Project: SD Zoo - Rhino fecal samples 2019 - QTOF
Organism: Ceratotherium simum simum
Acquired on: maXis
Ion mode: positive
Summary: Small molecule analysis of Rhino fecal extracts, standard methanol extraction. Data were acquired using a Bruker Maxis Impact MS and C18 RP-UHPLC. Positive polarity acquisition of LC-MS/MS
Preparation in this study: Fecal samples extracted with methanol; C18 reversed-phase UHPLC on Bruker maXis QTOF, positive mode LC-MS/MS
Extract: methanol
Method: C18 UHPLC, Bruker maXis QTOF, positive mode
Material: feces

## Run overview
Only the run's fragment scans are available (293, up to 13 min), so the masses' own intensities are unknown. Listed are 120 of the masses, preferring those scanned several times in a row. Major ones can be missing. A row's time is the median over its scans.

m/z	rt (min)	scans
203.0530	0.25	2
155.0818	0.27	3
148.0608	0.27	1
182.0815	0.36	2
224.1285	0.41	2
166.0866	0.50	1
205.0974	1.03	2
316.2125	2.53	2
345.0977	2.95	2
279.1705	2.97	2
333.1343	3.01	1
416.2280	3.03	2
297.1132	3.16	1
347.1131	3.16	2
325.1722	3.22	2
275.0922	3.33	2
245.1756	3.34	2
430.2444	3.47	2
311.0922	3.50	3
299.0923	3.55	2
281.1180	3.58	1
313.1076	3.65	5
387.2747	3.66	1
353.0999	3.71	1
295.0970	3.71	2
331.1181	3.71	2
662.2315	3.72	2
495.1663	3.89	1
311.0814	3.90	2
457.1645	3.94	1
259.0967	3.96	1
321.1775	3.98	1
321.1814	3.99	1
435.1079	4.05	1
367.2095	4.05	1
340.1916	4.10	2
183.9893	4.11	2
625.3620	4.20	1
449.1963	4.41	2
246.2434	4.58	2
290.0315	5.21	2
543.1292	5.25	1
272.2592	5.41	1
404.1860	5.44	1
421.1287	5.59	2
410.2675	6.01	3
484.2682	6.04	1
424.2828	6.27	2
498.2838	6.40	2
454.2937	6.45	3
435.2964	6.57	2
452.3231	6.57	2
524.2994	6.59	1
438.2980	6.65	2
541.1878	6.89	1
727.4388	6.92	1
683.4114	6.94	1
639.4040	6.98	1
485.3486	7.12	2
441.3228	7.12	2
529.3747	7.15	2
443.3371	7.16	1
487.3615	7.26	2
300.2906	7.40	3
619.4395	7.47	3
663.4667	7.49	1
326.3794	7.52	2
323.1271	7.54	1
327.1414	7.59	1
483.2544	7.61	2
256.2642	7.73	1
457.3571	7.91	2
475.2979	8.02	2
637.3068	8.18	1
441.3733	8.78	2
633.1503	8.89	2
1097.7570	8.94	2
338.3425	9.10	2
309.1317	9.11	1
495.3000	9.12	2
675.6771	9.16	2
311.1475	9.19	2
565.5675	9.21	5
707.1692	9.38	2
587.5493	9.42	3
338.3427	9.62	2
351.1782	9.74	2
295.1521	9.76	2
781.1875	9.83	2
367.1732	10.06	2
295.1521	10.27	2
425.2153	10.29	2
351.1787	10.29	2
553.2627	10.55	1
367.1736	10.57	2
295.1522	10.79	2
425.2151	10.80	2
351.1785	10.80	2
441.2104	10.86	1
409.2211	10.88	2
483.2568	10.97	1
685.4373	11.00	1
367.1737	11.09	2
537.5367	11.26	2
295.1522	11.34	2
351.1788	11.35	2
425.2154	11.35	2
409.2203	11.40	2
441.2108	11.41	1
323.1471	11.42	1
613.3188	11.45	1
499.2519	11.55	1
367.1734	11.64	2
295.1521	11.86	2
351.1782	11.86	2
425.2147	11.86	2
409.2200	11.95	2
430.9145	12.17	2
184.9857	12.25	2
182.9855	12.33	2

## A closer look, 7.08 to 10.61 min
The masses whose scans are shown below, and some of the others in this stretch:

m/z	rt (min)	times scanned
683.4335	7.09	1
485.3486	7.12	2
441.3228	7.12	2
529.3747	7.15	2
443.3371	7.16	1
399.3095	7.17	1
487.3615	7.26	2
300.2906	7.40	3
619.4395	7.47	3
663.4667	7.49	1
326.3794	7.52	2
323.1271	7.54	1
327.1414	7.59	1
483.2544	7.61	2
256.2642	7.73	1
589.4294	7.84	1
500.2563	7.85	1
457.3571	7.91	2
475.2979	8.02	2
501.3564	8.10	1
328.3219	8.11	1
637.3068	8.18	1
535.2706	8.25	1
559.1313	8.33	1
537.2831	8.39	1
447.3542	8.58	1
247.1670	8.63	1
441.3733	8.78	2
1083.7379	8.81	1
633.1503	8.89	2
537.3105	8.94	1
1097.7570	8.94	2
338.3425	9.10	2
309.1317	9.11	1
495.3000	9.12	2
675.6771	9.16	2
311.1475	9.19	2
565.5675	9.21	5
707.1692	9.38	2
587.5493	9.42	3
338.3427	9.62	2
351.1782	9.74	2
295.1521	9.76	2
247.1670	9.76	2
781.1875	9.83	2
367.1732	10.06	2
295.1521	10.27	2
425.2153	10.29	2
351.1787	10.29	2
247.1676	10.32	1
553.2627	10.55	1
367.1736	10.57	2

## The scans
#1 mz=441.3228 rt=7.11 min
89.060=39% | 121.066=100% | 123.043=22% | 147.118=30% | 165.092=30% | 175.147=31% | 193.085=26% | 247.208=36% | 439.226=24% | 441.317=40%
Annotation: Ion formula probably C25H45O6+.

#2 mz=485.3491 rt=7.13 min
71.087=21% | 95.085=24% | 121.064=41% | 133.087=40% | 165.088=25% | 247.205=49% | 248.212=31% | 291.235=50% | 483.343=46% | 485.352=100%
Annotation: Likely formula C27H48O7 ([M+H]+, ion C27H49O7+).

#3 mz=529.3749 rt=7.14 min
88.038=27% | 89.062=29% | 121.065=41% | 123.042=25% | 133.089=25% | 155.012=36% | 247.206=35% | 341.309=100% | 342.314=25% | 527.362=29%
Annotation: Ion formula probably C29H53O8+. This scan alone may not settle the call.

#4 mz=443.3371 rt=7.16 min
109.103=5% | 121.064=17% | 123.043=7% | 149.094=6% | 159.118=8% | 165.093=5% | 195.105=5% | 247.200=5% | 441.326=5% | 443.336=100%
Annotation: Fragments with one fitting formula: 159.118 C12H15+. Formula: undetermined. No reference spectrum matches.

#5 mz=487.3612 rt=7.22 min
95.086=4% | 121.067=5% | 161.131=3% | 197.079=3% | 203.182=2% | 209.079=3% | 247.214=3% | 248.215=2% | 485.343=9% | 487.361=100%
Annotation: Fragments with one fitting formula: 95.086 C7H11+. Formula: undetermined. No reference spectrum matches.

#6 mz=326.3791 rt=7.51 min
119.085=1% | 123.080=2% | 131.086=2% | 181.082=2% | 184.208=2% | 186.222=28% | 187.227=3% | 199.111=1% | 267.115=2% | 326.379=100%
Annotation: [M]+ of C22H48N; a weak lead is Didecyl-dimethylammonium, CCCCCCCCCC[N+](C)(C)CCCCCCCCCC or something close to it. (p = 0.62). Class: Organonitrogen compounds.
Peaks:
186.222 C12H28N+
326.379 C22H48N+ precursor

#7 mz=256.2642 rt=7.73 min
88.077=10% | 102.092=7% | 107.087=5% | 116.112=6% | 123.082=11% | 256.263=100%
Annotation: Likely formula C16H33NO ([M+H]+, ion C16H34NO+).

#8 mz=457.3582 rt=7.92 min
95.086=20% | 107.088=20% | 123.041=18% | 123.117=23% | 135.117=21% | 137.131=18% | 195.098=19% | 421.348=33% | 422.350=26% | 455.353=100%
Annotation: Fragments with one fitting formula: 135.117 C10H15+, 123.117 C9H15+, 95.086 C7H11+. Formula: undetermined. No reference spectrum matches.

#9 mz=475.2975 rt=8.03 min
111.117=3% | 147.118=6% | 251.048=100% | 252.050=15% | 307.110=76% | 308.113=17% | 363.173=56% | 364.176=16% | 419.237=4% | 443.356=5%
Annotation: Likely formula C28H43O4P ([M+H]+, ion C28H44O4P+). (p = 0.88). Class: Organic phosphoric acids and derivatives.
Peaks:
147.118 C11H15+
251.048 C12H12O4P+
307.110 C16H20O4P+
363.173 C20H28O4P+

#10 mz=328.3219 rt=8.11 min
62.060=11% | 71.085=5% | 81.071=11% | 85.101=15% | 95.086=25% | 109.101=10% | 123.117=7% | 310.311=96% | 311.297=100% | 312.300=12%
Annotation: [M+H]+ of C20H41NO2; probably NAE 18:0, CCCCCCCCCCCCCCCCCC(=O)NCCO or a near isomer. (p = 0.80). Class: Organonitrogen compounds.
Peaks:
62.060 C2H8NO+
71.085 C5H11+
81.071 C6H9+
85.101 C6H13+
95.086 C7H11+
109.101 C8H13+
123.117 C9H15+
310.311 C20H40NO+ (H2O lost)
311.297 C20H39O2+ (NH3 lost)

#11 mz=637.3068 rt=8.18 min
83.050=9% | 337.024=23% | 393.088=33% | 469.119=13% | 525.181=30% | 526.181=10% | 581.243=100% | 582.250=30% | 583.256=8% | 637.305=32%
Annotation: Ion formula probably C33H51O8P2+. (p = 0.58).
Candidates for C33H50O8P2 [M+H]+, with the chance of each:
CC(C)(C)c1ccc(OP2(=O)OCC3(CO2)COP(=O)(Oc2ccc(C(C)(C)C)cc2C(C)(C)C)OC3)c(C(C)(C)C)c1: 47%
none of these: 53%
Peaks:
83.050 C5H7O+
337.024 C11H15O8P2+
393.088 C15H23O8P2+
469.119 C21H27O8P2+
525.181 C25H35O8P2+
581.243 C29H43O8P2+ (C4H8 lost)
582.250 C29H44O8P2+•
637.305 C33H51O8P2+ precursor

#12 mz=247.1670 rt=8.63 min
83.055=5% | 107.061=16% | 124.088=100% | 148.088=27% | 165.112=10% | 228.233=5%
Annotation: Ion formula probably C12H19N6+. (p = 0.74).
Peaks:
107.061 C6H7N2+
124.088 C6H10N3+
148.088 C8H10N3+ (C4H9N3 lost)

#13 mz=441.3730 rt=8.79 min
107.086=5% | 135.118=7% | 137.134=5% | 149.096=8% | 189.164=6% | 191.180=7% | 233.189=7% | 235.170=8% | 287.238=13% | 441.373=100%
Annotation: [M+H]+ of C30H48O2, probably 11-oxo-alpha-amyrin, CC1CCC2(C)CCC3(C)C(=CC(=O)C4C5(C)CCC(O)C(C)(C)C5CCC43C)C2C1C. (p = 0.71).
Candidates for C30H48O2 [M+H]+, with the chance of each:
11-oxo-alpha-amyrin, CC1CCC2(C)CCC3(C)C(=CC(=O)C4C5(C)CCC(O)C(C)(C)C5CCC43C)C2C1C: 71%
11-oxo-beta-amyrin, CC1(C)CCC2(C)CCC3(C)C(=CC(=O)C4C5(C)CCC(O)C(C)(C)C5CCC43C)C2C1: 16%
none of these: 13%
Peaks:
107.086 C8H11+
135.118 C10H15+
137.134 C10H17+
149.096 C10H13O+
189.164 C14H21+
191.180 C14H23+
235.170 C15H23O2+
287.238 C20H31O+
441.373 C30H49O2+ precursor

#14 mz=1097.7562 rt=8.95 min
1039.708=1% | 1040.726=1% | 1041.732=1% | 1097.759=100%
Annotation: [M+Na]+ of C57H102N8O11; a weak lead is CCC(C)CC(C)CC(C)CC1NC(=O)C(C(C)C)N(C)C(=O)C(C(C)CC)OC(=O)C(C(C)(C)O)N(C)C(=O)C(CC(C)C)NC(=O)C(C(C)C)N(C)C(=O)C(C(C)CC)NC(=O)C2CCCN2C(=O)CN(C)C1=O or something close to it. (p = 0.69). Class: Peptidomimetics. Another ion of the same compound would help confirm this.
Peaks:
1039.708 C55H96N6NaO11+ (C2H6N2 lost)
1040.726 C56H99N5NaO11+ (CH3N3 lost)
1097.759 C57H102N8NaO11+ precursor

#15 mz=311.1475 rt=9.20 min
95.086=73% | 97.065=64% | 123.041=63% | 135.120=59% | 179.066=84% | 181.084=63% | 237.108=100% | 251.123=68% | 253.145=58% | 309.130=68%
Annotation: Ion formula probably C14H24NaO6+. This scan alone may not settle the call.

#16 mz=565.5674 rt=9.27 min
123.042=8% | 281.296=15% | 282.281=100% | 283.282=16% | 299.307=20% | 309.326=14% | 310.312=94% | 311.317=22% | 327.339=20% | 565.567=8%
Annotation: [M+H]+ of C36H72N2O2; probably N-[2-(hexadecanoylamino)ethyl]octadecanamide, CCCCCCCCCCCCCCCCCC(=O)NCCNC(=O)CCCCCCCCCCCCCCC or a near isomer. (p = 0.72).
Peaks:
281.296 C18H37N2+
282.281 C18H36NO+
299.307 C18H39N2O+
309.326 C20H41N2+
310.312 C20H40NO+
327.339 C20H43N2O+
565.567 C36H73N2O2+ precursor

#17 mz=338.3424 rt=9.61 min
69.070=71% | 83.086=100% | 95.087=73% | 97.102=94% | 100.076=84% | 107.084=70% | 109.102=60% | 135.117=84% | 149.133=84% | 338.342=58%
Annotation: Likely formula C22H43NO ([M+H]+, ion C22H44NO+). (p = 0.95).
Peaks:
69.070 C5H9+
83.086 C6H11+
95.087 C7H11+
97.102 C7H13+
100.076 C5H10NO+
109.102 C8H13+
135.117 C10H15+
149.133 C11H17+
338.342 C22H44NO+ precursor

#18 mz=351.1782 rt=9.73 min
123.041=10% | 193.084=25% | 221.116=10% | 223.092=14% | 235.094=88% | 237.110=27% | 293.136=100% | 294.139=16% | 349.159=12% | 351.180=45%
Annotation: Likely formula C17H28O6 ([M+Na]+, ion C17H28NaO6+). (p = 0.82).
Peaks:
193.084 C9H14NaO3+
221.116 C11H18NaO3+
235.094 C11H16NaO4+
237.110 C11H18NaO4+
293.136 C14H22NaO5+ (C3H6O lost)
351.180 C17H28NaO6+ precursor

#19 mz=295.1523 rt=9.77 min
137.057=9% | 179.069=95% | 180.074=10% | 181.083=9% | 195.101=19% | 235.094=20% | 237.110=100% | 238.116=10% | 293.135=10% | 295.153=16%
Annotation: Ion formula probably C14H24NaO5+. (p = 0.80).
Candidates for C14H24O5 [M+Na]+, with the chance of each:
1,2-bis[(4S)-2,2-dimethyl-1,3-dioxolan-4-yl]but-3-en-2-ol, C=CC(O)(CC1COC(C)(C)O1)C1COC(C)(C)O1: 16%
none of these: 84%
Peaks:
137.057 C6H10NaO2+
179.069 C8H12NaO3+
181.083 C8H14NaO3+
195.101 C11H15O3+
235.094 C11H16NaO4+ (C3H8O lost)
237.110 C11H18NaO4+ (C3H6O lost)
295.153 C14H24NaO5+ precursor

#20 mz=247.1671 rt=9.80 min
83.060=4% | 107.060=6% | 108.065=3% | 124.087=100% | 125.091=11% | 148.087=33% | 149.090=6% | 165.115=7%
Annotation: Ion formula probably C12H19N6+. (p = 0.74).
Peaks:
107.060 C6H7N2+
124.087 C6H10N3+
148.087 C8H10N3+ (C4H9N3 lost)
165.115 C8H13N4+ (C4H6N2 lost)

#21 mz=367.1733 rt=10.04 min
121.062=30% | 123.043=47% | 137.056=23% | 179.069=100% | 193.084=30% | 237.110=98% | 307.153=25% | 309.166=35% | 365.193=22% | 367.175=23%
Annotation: Likely formula C17H28O7 ([M+Na]+, ion C17H28NaO7+). This scan alone may not settle the call. (p = 0.78).
Peaks:
121.062 C6H10NaO+
179.069 C8H12NaO3+
193.084 C9H14NaO3+
237.110 C11H18NaO4+
307.153 C15H24NaO5+ (C2H4O2 lost)
367.175 C17H28NaO7+ precursor

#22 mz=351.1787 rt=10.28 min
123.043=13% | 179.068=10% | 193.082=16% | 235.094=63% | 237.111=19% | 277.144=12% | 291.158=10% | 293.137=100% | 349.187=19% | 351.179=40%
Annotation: Likely formula C17H28O6 ([M+Na]+, ion C17H28NaO6+). (p = 0.85).
Peaks:
179.068 C8H12NaO3+
235.094 C11H16NaO4+
237.111 C11H18NaO4+
277.144 C16H21O4+
291.158 C15H24NaO4+ (C2H4O2 lost)
293.137 C14H22NaO5+ (C3H6O lost)
351.179 C17H28NaO6+ precursor

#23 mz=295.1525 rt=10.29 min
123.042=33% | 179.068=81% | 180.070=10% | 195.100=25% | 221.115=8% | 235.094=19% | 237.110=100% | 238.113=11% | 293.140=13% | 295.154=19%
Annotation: Ion formula probably C14H24NaO5+. (p = 0.80).
Candidates for C14H24O5 [M+Na]+, with the chance of each:
1,2-bis[(4S)-2,2-dimethyl-1,3-dioxolan-4-yl]but-3-en-2-ol, C=CC(O)(CC1COC(C)(C)O1)C1COC(C)(C)O1: 16%
none of these: 84%
Peaks:
179.068 C8H12NaO3+
195.100 C9H16NaO3+
221.115 C11H18NaO3+ (C3H6O2 lost)
235.094 C11H16NaO4+ (C3H8O lost)
237.110 C11H18NaO4+ (C3H6O lost)
295.154 C14H24NaO5+ precursor

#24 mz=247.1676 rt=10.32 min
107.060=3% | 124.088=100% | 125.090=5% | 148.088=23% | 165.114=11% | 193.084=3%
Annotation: Ion formula probably C12H19N6+. (p = 0.74).
Peaks:
124.088 C6H10N3+
148.088 C8H10N3+ (C4H9N3 lost)
165.114 C8H13N4+ (C4H6N2 lost)

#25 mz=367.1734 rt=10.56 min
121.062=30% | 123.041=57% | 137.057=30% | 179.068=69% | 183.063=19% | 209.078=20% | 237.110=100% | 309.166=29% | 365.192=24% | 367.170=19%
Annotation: Likely formula C17H28O7 ([M+Na]+, ion C17H28NaO7+). This scan alone may not settle the call. (p = 0.79).
Peaks:
137.057 C6H10NaO2+
179.068 C8H12NaO3+
183.063 C7H12NaO4+
209.078 C9H14NaO4+
237.110 C11H18NaO4+
367.170 C17H28NaO7+ precursor

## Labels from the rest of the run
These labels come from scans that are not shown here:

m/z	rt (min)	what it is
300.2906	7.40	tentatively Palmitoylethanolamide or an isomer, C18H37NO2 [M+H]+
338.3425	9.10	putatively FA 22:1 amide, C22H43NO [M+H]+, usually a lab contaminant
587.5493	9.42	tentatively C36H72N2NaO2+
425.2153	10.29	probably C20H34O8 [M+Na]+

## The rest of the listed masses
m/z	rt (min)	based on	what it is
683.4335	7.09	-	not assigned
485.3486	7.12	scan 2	probably C27H48O7 [M+H]+
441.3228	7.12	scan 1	tentatively C25H45O6+
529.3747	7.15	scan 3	tentatively C29H53O8+
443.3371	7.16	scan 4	not assigned
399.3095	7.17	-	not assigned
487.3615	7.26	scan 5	not assigned
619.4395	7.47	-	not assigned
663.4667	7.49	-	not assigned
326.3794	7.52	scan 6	tentatively Didecyl-dimethylammonium or an isomer, C22H48N [M]+, usually a lab contaminant
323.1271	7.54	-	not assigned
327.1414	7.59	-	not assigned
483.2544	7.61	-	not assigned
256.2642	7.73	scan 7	probably C16H33NO [M+H]+
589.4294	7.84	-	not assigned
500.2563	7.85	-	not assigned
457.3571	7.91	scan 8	not assigned
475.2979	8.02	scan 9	probably C28H43O4P [M+H]+
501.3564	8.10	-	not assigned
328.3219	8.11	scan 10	likely NAE 18:0 or an isomer, C20H41NO2 [M+H]+
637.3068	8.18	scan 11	tentatively C33H51O8P2+
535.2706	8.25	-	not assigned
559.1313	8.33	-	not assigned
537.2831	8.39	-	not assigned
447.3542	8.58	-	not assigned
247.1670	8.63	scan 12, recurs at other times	tentatively C12H19N6+ (perhaps background, or a peak's tail)
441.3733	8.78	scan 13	likely 11-oxo-alpha-amyrin, C30H48O2 [M+H]+
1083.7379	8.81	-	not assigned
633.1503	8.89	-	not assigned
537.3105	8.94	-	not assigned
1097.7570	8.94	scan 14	tentatively CCC(C)CC(C)CC(C)CC1NC(=O)C(C(C)C)N(C)C(=O)C(C(C)CC)OC(=O)C(C(C)(C)O)N(C)C(=O)C(CC(C)C)NC(=O)C(C(C)C)N(C)C(=O)C(C(C)CC)NC(=O)C2CCCN2C(=O)CN(C)C1=O or an isomer, C57H102N8O11 [M+Na]+
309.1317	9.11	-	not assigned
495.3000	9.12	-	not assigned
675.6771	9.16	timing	probably [2M+H]+ of the molecule that gives 338.3425 (putatively FA 22:1 amide), usually a lab contaminant
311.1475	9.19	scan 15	tentatively C14H24NaO6+
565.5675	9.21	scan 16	likely N-[2-(hexadecanoylamino)ethyl]octadecanamide or an isomer, C36H72N2O2 [M+H]+, usually a lab contaminant
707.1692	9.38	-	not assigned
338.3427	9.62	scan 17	probably C22H43NO [M+H]+
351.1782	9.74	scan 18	probably C17H28O6 [M+Na]+
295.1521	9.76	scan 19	tentatively C14H24NaO5+
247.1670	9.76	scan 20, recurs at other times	tentatively C12H19N6+ (perhaps background, or a peak's tail)
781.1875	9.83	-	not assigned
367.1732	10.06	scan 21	probably C17H28O7 [M+Na]+
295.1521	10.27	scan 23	tentatively C14H24NaO5+
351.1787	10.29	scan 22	probably C17H28O6 [M+Na]+
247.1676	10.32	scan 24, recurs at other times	tentatively C12H19N6+ (perhaps background, or a peak's tail)
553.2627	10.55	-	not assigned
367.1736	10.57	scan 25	probably C17H28O7 [M+Na]+

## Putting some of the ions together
- At 9.10 min, 2 masses probably come from one molecule, putatively FA 22:1 amide (C22H43NO), usually a lab contaminant: 338.3425 [M+H]+ and 675.6771 [2M+H]+.